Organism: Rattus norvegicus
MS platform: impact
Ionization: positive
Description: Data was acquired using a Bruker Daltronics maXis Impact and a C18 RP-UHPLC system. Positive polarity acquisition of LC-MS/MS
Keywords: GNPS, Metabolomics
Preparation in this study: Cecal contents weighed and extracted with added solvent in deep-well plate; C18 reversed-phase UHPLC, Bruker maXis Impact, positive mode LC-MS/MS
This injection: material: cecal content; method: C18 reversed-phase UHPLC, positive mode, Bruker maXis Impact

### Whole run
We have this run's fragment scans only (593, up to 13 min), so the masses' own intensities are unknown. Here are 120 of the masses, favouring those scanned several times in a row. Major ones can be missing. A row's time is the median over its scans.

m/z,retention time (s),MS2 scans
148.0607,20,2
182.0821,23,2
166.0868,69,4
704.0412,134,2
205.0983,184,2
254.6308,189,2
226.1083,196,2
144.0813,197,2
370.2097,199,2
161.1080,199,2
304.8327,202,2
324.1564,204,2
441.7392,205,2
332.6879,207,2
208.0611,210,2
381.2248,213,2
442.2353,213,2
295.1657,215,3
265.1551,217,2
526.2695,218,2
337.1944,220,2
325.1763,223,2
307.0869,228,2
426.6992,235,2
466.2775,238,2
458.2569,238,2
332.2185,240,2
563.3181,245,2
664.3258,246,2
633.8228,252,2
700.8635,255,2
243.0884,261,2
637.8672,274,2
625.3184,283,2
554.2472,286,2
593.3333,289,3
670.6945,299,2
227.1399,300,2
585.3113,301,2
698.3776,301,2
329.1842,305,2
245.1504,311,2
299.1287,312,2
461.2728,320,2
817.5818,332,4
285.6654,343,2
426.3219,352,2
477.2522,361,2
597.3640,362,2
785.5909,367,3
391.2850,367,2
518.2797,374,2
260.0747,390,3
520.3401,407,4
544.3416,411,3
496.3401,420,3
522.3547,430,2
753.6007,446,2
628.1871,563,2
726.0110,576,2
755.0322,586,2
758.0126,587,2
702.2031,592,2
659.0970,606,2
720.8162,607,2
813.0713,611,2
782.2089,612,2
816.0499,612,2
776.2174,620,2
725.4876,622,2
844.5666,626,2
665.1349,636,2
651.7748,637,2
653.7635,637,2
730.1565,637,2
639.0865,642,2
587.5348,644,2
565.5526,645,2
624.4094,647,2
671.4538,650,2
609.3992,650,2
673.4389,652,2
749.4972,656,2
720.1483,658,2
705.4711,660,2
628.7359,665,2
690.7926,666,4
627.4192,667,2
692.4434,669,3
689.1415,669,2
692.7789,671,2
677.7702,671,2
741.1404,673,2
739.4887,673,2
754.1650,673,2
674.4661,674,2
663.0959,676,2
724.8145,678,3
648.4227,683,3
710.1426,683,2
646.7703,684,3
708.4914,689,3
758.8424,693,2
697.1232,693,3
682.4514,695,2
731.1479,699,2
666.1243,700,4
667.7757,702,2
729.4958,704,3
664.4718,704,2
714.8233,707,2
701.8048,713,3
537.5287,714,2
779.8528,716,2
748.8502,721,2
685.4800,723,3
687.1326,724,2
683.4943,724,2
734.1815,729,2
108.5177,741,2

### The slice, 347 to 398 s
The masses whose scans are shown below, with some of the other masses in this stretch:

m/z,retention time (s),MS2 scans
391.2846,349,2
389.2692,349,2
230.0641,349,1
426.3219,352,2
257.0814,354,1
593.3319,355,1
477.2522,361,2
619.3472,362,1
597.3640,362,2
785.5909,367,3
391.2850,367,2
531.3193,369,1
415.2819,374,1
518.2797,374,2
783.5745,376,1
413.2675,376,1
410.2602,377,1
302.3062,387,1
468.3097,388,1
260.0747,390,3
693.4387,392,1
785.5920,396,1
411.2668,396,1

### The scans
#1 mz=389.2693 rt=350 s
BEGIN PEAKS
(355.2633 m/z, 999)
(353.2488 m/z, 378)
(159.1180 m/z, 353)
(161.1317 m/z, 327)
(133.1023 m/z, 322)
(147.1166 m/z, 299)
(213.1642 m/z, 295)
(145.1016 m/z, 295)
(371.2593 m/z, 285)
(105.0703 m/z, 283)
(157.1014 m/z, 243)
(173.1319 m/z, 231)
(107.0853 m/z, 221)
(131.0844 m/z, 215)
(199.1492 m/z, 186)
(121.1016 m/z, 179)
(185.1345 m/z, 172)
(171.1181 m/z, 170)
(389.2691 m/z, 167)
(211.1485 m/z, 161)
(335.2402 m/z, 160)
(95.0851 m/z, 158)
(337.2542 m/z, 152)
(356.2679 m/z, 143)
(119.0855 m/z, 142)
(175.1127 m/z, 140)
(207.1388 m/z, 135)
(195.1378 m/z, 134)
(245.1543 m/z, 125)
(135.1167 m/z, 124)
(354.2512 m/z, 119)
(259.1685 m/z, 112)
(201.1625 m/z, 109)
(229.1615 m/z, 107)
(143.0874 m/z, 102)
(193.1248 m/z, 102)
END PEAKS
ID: Ion formula C24H37O4+; adduct and structure open. Estimated probability 0.99. Likely class: Steroids and steroid derivatives.
Peak formulas, by exact mass:
m/z 389.2691 precursor
m/z 371.2593 C24H35O3+ (loss of H2O)
m/z 353.2488 C24H33O2+ (loss of 2 H2O)
m/z 335.2402 C24H31O+ (loss of 3 H2O)
m/z 259.1685 C17H23O2+
m/z 245.1543 C16H21O2+
m/z 213.1642 C16H21+
m/z 211.1485 C16H19+
m/z 207.1388 C13H19O2+
m/z 201.1625 C15H21+
m/z 199.1492 C15H19+
m/z 195.1378 C12H19O2+
m/z 185.1345 C14H17+
m/z 175.1127 C12H15O+
m/z 173.1319 C13H17+
m/z 171.1181 C13H15+
m/z 161.1317 C12H17+
m/z 159.1180 C12H15+
m/z 157.1014 C12H13+
m/z 147.1166 C11H15+
m/z 145.1016 C11H13+
m/z 135.1167 C10H15+
m/z 133.1023 C10H13+
m/z 131.0844 C10H11+
m/z 121.1016 C9H13+
m/z 119.0855 C9H11+
m/z 107.0853 C8H11+
m/z 105.0703 C8H9+
m/z 95.0851 C7H11+

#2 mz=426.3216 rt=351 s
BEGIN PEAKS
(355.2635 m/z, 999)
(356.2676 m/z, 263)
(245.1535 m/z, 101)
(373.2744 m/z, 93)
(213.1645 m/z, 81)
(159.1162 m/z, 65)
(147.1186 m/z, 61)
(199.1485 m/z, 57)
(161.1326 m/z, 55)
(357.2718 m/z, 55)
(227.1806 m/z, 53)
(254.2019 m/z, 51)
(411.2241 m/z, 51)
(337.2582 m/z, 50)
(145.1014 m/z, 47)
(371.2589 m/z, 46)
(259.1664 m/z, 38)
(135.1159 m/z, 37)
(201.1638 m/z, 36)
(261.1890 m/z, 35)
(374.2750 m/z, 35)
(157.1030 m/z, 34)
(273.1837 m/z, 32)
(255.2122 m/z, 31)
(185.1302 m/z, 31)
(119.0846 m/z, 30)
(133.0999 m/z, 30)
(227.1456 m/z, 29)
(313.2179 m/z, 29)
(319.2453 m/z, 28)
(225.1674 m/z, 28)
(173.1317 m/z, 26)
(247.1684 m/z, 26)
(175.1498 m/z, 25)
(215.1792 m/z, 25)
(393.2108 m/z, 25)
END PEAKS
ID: [M+NH4]+ of C24H40O5. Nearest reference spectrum cholic acid, C1(C(C)CCC(=O)O)CCC2C3C(O)CC4CC(O)CCC4(C)C3CC(O)C12C; the fit is partial, so an isomer is as likely.
Peak formulas, by exact mass:
m/z 373.2744 C24H37O3+ (loss of 2 H2O + NH3)
m/z 355.2635 C24H35O2+
m/z 227.1806 C17H23+
m/z 227.1456 C16H19O+
m/z 213.1645 C16H21+
m/z 199.1485 C15H19+
m/z 173.1317 C13H17+
m/z 161.1326 C12H17+
m/z 159.1162 C12H15+
m/z 157.1030 C12H13+
m/z 147.1186 C11H15+
m/z 145.1014 C11H13+
m/z 135.1159 C10H15+
m/z 133.0999 C10H13+
m/z 119.0846 C9H11+

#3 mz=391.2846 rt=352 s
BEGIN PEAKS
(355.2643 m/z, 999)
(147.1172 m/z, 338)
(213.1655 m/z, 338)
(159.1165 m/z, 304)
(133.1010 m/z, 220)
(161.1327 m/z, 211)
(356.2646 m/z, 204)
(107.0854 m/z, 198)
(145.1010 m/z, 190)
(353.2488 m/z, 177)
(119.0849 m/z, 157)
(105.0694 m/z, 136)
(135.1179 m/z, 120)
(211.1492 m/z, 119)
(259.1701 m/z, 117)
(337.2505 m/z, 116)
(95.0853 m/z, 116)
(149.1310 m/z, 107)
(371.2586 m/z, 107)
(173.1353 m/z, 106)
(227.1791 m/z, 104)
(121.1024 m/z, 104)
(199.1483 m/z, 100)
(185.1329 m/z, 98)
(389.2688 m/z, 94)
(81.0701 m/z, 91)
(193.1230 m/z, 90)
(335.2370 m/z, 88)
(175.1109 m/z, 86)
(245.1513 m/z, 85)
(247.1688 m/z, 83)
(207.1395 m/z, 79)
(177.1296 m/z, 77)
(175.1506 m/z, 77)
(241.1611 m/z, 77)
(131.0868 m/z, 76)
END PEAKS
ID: Elutes with scan 2, and together they fit one molecule, C24H40O5, as [M+NH4]+ there and [M+H-H2O]+ here. That would make the ion C24H39O4+.
Possible structures (probability):
CC(CCC(=O)O)C1CCC2C3CC(=O)C4CC(O)CCC4(C)C3CCC12C as [M+H]+: 0.16
3beta,7beta-Dihydroxychol-5-en-24-oic Acid, CC(CCC(=O)O)C1CCC2C3C(O)C=C4CC(O)CCC4(C)C3CCC12C as [M+H]+: 0.06
Muricholic acid, CC(CCC(=O)O)C1CCC2C3C(O)C(O)C4CC(O)CCC4(C)C3CCC12C as [M+H-H2O]+: 0.04
12alpha-hydroxy-3-oxo-5beta-cholan-24-oate, CC(CCC(=O)O)C1CCC2C3CCC4CC(=O)CCC4(C)C3CC(O)C12C as [M+H]+: 0.04
something else: 0.70
Peak formulas, by exact mass:
m/z 355.2643 C24H35O2+ (loss of 2 H2O)
m/z 337.2505 C24H33O+ (loss of 3 H2O)
m/z 259.1701 C17H23O2+
m/z 247.1688 C16H23O2+
m/z 227.1791 C17H23+
m/z 213.1655 C16H21+
m/z 211.1492 C16H19+
m/z 207.1395 C13H19O2+
m/z 199.1483 C15H19+
m/z 193.1230 C12H17O2+
m/z 185.1329 C14H17+
m/z 175.1109 C12H15O+
m/z 161.1327 C12H17+
m/z 159.1165 C12H15+
m/z 147.1172 C11H15+
m/z 145.1010 C11H13+
m/z 135.1179 C10H15+
m/z 133.1010 C10H13+
m/z 131.0868 C10H11+
m/z 121.1024 C9H13+
m/z 119.0849 C9H11+
m/z 107.0854 C8H11+
m/z 105.0694 C8H9+
m/z 95.0853 C7H11+
m/z 81.0701 C6H9+

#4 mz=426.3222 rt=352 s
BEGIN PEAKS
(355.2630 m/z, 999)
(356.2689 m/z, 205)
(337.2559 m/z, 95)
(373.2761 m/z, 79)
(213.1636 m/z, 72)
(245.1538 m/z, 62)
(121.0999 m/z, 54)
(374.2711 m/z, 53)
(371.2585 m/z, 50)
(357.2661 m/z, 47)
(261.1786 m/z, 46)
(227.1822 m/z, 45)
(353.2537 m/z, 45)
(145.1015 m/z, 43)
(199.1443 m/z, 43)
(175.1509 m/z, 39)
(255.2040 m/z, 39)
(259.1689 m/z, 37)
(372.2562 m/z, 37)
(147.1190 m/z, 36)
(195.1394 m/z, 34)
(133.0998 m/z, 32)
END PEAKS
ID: cholic acid, CC(CCC(=O)O)C1CCC2C3C(O)CC4CC(O)CCC4(C)C3CC(O)C12C or a close isomer (C24H40O5, [M+NH4]+). Estimated probability 0.96. Likely class: Steroids and steroid derivatives.
Possible structures for C24H40O5 [M+NH4]+ (probability):
cholic acid, CC(CCC(=O)O)C1CCC2C3C(O)CC4CC(O)CCC4(C)C3CC(O)C12C: 0.44
Muricholic acid, CC(CCC(=O)O)C1CCC2C3C(O)C(O)C4CC(O)CCC4(C)C3CCC12C: 0.10
CC(CCC(=O)O)C1C(O)CC2C3C(O)CC4CCCCC4(C)C3CC(O)C21C: 0.07
CC(CCC(=O)O)C1CC(O)C2C3CCC4CC(O)CCC4(C)C3C(O)CC12C: 0.05
1,3,12-Trihydroxycholan-24-oic acid, CC(CCC(=O)O)C1CCC2C3CCC4CC(O)CC(O)C4(C)C3CC(O)C12C: 0.04
something else: 0.30
Peak formulas, by exact mass:
m/z 374.2711 C23H36NO3+
m/z 373.2761 C24H37O3+ (loss of 2 H2O + NH3)
m/z 355.2630 C24H35O2+
m/z 337.2559 C24H33O+
m/z 213.1636 C16H21+
m/z 145.1015 C11H13+
m/z 121.0999 C9H13+

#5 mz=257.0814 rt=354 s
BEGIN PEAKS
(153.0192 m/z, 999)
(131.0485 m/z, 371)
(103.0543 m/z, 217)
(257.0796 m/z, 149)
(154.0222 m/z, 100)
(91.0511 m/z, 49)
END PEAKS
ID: [M+H]+ of Pinocembrin (C15H12O4); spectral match. O=C1CC(c2ccccc2)Oc2cc(O)cc(O)c21 No standard was run, so an isomer is possible.
Peak formulas, by exact mass:
m/z 257.0796 precursor
m/z 153.0192 C7H5O4+
m/z 131.0485 C9H7O+
m/z 103.0543 C8H7+

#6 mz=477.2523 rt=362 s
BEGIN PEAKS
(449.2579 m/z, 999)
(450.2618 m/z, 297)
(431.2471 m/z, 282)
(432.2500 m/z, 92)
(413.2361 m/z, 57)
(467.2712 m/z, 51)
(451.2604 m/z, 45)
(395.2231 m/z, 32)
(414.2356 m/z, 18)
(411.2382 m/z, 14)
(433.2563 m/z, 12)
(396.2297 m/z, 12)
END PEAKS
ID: Precursor loses CO to 449.2579, CH2O2 to 431.2471. Tentative formulas, best first: C26H37O8+, score 0.18. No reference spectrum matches.

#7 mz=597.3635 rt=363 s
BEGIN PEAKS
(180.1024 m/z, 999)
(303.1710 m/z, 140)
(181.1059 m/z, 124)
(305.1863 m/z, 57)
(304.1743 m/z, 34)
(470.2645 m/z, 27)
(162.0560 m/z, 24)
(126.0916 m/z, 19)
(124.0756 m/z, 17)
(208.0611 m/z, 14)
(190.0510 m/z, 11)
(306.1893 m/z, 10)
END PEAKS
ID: Tentatively Stercobilinogen, CCC1C(=O)NC(Cc2[nH]c(Cc3[nH]c(CC4NC(=O)C(C)C4CC)c(C)c3CCC(=O)O)c(CCC(=O)O)c2C)C1C (C33H48N4O6, [M+H]+). Estimated probability 0.67. Likely class: Tetrapyrroles and derivatives. This scan alone may not settle the call.
Possible structures for C33H48N4O6 [M+H]+ (probability):
Stercobilinogen, CCC1C(=O)NC(Cc2[nH]c(Cc3[nH]c(CC4NC(=O)C(C)C4CC)c(C)c3CCC(=O)O)c(CCC(=O)O)c2C)C1C: 0.67
something else: 0.33
Peak formulas, by exact mass:
m/z 305.1863 C17H25N2O3+
m/z 303.1710 C17H23N2O3+
m/z 180.1024 C10H14NO2+

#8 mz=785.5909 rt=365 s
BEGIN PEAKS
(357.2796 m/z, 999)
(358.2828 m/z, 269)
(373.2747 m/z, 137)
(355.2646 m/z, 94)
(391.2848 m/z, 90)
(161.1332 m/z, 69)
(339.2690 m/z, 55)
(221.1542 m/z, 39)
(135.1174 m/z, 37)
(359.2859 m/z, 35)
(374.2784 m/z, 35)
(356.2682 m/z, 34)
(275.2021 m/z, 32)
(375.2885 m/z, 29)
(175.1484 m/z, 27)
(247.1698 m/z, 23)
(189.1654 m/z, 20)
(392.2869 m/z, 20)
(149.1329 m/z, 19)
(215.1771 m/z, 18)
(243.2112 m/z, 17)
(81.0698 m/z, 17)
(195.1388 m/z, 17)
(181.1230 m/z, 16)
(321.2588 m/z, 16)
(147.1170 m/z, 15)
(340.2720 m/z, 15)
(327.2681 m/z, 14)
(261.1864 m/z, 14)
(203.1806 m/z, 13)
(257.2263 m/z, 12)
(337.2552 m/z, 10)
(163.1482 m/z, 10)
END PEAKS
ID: Ion formula C48H81O8+; adduct and structure open. Estimated probability 1.00. Likely class: Steroids and steroid derivatives.
Peak formulas, by exact mass:
m/z 391.2848 C24H39O4+
m/z 373.2747 C24H37O3+
m/z 357.2796 C24H37O2+
m/z 355.2646 C24H35O2+
m/z 339.2690 C24H35O+
m/z 161.1332 C12H17+

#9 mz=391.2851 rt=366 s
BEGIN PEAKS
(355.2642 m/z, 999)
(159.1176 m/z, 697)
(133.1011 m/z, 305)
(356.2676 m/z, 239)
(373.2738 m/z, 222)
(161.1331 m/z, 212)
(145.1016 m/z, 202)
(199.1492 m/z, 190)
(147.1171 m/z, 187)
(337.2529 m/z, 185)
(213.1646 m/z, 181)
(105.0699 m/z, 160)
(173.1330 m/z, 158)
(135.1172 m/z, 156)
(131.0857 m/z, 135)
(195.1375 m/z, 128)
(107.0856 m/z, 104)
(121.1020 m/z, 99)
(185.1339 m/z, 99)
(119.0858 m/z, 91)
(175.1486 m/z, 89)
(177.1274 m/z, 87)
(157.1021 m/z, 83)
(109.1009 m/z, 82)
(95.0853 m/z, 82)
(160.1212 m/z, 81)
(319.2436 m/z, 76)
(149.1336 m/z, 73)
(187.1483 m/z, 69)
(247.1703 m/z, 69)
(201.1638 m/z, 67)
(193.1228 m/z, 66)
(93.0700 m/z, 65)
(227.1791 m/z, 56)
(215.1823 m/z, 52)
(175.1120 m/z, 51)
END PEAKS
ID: Ion formula C24H39O4+; adduct and structure open. Estimated probability 1.00. Likely class: Steroids and steroid derivatives. Possibly formed in the source.
Peak formulas, by exact mass:
m/z 373.2738 C24H37O3+ (loss of H2O)
m/z 355.2642 C24H35O2+ (loss of 2 H2O)
m/z 337.2529 C24H33O+ (loss of 3 H2O)
m/z 319.2436 C24H31+
m/z 247.1703 C16H23O2+
m/z 227.1791 C17H23+
m/z 213.1646 C16H21+
m/z 201.1638 C15H21+
m/z 199.1492 C15H19+
m/z 195.1375 C12H19O2+
m/z 193.1228 C12H17O2+
m/z 187.1483 C14H19+
m/z 185.1339 C14H17+
m/z 177.1274 C12H17O+
m/z 175.1486 C13H19+
m/z 175.1120 C12H15O+
m/z 173.1330 C13H17+
m/z 161.1331 C12H17+
m/z 159.1176 C12H15+
m/z 157.1021 C12H13+
m/z 149.1336 C11H17+
m/z 147.1171 C11H15+
m/z 145.1016 C11H13+
m/z 135.1172 C10H15+
m/z 133.1011 C10H13+
m/z 131.0857 C10H11+
m/z 121.1020 C9H13+
m/z 119.0858 C9H11+
m/z 109.1009 C8H13+
m/z 107.0856 C8H11+
m/z 105.0699 C8H9+
m/z 95.0853 C7H11+
m/z 93.0700 C7H9+

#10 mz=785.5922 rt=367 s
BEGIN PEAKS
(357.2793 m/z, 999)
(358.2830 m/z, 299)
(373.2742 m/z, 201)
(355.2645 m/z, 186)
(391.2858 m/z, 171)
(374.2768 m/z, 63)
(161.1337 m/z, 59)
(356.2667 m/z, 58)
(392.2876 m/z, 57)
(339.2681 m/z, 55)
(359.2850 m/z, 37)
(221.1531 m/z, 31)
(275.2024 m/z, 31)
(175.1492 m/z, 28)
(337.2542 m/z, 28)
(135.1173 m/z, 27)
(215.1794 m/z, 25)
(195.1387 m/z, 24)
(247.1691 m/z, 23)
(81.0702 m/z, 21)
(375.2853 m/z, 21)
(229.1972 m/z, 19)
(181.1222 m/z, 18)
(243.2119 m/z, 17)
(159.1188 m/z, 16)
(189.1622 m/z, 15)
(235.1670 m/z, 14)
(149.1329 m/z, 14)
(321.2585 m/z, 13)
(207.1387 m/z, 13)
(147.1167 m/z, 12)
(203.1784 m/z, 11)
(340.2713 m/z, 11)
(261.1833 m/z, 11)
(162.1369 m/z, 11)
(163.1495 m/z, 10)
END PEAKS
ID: Ion formula C48H81O8+; adduct and structure open. Estimated probability 1.00. Likely class: Steroids and steroid derivatives.
Peak formulas, by exact mass:
m/z 391.2858 C24H39O4+
m/z 373.2742 C24H37O3+
m/z 357.2793 C24H37O2+
m/z 355.2645 C24H35O2+
m/z 339.2681 C24H35O+
m/z 161.1337 C12H17+

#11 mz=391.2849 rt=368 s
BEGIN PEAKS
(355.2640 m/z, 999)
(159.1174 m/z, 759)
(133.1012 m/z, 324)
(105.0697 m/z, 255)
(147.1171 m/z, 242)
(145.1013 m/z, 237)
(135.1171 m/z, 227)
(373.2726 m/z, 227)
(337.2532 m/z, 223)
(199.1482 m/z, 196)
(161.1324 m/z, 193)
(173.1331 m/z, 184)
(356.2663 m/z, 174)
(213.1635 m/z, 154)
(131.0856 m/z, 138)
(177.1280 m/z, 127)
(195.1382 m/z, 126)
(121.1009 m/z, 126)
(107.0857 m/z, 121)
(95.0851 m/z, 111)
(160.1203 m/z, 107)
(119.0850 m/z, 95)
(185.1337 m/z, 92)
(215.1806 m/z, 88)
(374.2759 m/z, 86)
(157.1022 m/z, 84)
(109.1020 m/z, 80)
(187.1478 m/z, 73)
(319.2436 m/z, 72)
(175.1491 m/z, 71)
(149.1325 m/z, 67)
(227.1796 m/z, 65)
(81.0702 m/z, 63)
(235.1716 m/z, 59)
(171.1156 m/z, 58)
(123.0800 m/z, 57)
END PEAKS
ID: Ion formula C24H39O4+; adduct and structure open. Estimated probability 1.00. Likely class: Steroids and steroid derivatives. Possibly formed in the source.
Peak formulas, by exact mass:
m/z 373.2726 C24H37O3+ (loss of H2O)
m/z 355.2640 C24H35O2+ (loss of 2 H2O)
m/z 337.2532 C24H33O+ (loss of 3 H2O)
m/z 319.2436 C24H31+
m/z 235.1716 C15H23O2+
m/z 227.1796 C17H23+
m/z 215.1806 C16H23+
m/z 213.1635 C16H21+
m/z 199.1482 C15H19+
m/z 195.1382 C12H19O2+
m/z 187.1478 C14H19+
m/z 185.1337 C14H17+
m/z 177.1280 C12H17O+
m/z 175.1491 C13H19+
m/z 173.1331 C13H17+
m/z 171.1156 C13H15+
m/z 161.1324 C12H17+
m/z 159.1174 C12H15+
m/z 157.1022 C12H13+
m/z 149.1325 C11H17+
m/z 147.1171 C11H15+
m/z 145.1013 C11H13+
m/z 135.1171 C10H15+
m/z 133.1012 C10H13+
m/z 131.0856 C10H11+
m/z 123.0800 C8H11O+
m/z 121.1009 C9H13+
m/z 119.0850 C9H11+
m/z 109.1020 C8H13+
m/z 107.0857 C8H11+
m/z 105.0697 C8H9+
m/z 95.0851 C7H11+
m/z 81.0702 C6H9+

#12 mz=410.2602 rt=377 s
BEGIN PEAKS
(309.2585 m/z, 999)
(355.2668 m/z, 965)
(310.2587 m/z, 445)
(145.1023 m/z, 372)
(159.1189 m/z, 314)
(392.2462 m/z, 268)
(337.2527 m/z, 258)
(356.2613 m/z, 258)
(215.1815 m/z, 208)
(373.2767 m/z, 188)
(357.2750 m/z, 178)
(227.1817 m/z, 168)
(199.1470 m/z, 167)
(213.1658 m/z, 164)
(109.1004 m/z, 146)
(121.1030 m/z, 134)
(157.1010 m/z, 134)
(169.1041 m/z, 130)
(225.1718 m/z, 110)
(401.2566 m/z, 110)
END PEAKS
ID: By mass alone: 145.1023 C11H13+, 121.1030 C9H13+. No confident formula. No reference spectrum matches.

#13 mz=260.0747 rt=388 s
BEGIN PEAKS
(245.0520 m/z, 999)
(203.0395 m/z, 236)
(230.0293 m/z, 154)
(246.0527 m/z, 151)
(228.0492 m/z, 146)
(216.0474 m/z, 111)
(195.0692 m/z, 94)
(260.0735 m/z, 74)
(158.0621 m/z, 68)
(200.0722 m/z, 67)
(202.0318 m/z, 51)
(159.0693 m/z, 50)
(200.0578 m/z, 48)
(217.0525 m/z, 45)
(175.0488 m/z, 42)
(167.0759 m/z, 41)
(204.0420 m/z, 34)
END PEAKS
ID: C14H14NO2S+; most likely C14H13NO2S as [M+H]+. No structure assigned. Estimated probability 0.86.
Peak formulas, by exact mass:
m/z 260.0735 precursor
m/z 230.0293 C12H8NO2S+ (loss of C2H6)
m/z 228.0492 C13H10NOS+ (loss of CH4O)
m/z 216.0474 C12H10NOS+ (loss of C2H4O)
m/z 202.0318 C11H8NOS+ (loss of C3H6O)
m/z 200.0722 C12H10NO2+ (loss of C2H4S)

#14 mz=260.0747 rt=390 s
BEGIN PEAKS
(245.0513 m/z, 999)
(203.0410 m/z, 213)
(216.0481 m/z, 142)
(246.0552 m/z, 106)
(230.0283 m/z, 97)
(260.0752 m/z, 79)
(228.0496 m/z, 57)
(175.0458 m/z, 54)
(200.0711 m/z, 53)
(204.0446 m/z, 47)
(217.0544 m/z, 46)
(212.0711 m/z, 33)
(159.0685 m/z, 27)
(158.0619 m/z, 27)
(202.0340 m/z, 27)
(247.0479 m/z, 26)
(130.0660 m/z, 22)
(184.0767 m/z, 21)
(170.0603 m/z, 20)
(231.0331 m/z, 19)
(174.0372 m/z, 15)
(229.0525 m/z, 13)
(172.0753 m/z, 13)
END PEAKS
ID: C14H14NO2S+; most likely C14H13NO2S as [M+H]+. No structure assigned. Estimated probability 0.88.
Peak formulas, by exact mass:
m/z 260.0752 precursor
m/z 230.0283 C12H8NO2S+ (loss of C2H6)
m/z 228.0496 C13H10NOS+ (loss of CH4O)
m/z 216.0481 C12H10NOS+ (loss of C2H4O)
m/z 200.0711 C12H10NO2+ (loss of C2H4S)

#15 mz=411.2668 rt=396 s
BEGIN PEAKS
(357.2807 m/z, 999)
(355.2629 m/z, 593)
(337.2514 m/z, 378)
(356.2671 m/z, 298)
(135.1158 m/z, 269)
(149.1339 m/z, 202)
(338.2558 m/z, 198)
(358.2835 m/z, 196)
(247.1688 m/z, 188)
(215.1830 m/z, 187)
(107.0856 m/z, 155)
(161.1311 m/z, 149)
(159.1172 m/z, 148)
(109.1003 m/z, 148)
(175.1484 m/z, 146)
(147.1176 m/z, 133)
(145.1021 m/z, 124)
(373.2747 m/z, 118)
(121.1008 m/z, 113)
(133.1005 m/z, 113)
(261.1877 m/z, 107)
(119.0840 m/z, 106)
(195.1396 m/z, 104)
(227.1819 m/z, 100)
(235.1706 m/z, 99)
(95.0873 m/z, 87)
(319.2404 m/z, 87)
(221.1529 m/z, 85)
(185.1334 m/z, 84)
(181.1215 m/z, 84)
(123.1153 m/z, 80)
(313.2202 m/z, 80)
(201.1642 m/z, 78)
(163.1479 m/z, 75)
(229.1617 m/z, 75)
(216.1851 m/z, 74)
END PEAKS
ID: By mass alone: 159.1172 C12H15+, 149.1339 C11H17+, 147.1176 C11H15+, 145.1021 C11H13+. No confident formula. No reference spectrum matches.

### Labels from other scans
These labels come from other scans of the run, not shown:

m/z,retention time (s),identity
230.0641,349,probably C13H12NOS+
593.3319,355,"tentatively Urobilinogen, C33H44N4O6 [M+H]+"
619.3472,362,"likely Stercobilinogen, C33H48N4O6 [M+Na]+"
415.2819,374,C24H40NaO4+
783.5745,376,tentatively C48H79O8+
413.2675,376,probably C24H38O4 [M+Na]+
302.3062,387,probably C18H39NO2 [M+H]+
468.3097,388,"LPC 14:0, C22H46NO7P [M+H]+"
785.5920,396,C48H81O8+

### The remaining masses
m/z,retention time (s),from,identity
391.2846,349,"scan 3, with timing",probably [M+H-H2O]+ of the molecule that gives 426.3219 (cholic acid or an isomer)
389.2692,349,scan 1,C24H37O4+
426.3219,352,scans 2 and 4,"cholic acid or an isomer, C24H40O5 [M+NH4]+"
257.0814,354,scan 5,"putatively Pinocembrin, C15H12O4 [M+H]+"
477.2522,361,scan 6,not assigned
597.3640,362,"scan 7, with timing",probably [M+H]+ of the molecule that gives 619.3472 (likely Stercobilinogen)
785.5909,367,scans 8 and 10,C48H81O8+
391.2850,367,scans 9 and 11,C24H39O4+
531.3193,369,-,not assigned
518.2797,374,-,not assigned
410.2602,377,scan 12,not assigned
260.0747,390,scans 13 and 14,probably C14H13NO2S [M+H]+
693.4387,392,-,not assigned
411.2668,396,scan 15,not assigned

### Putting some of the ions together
- At 352 s, 2 masses probably come from one molecule, cholic acid or an isomer (C24H40O5): 426.3219 [M+NH4]+ and 391.2846 [M+H-H2O]+.
- At 362 s, 2 masses probably come from one molecule, likely Stercobilinogen (C33H48N4O6): 619.3472 [M+Na]+ and 597.3640 [M+H]+.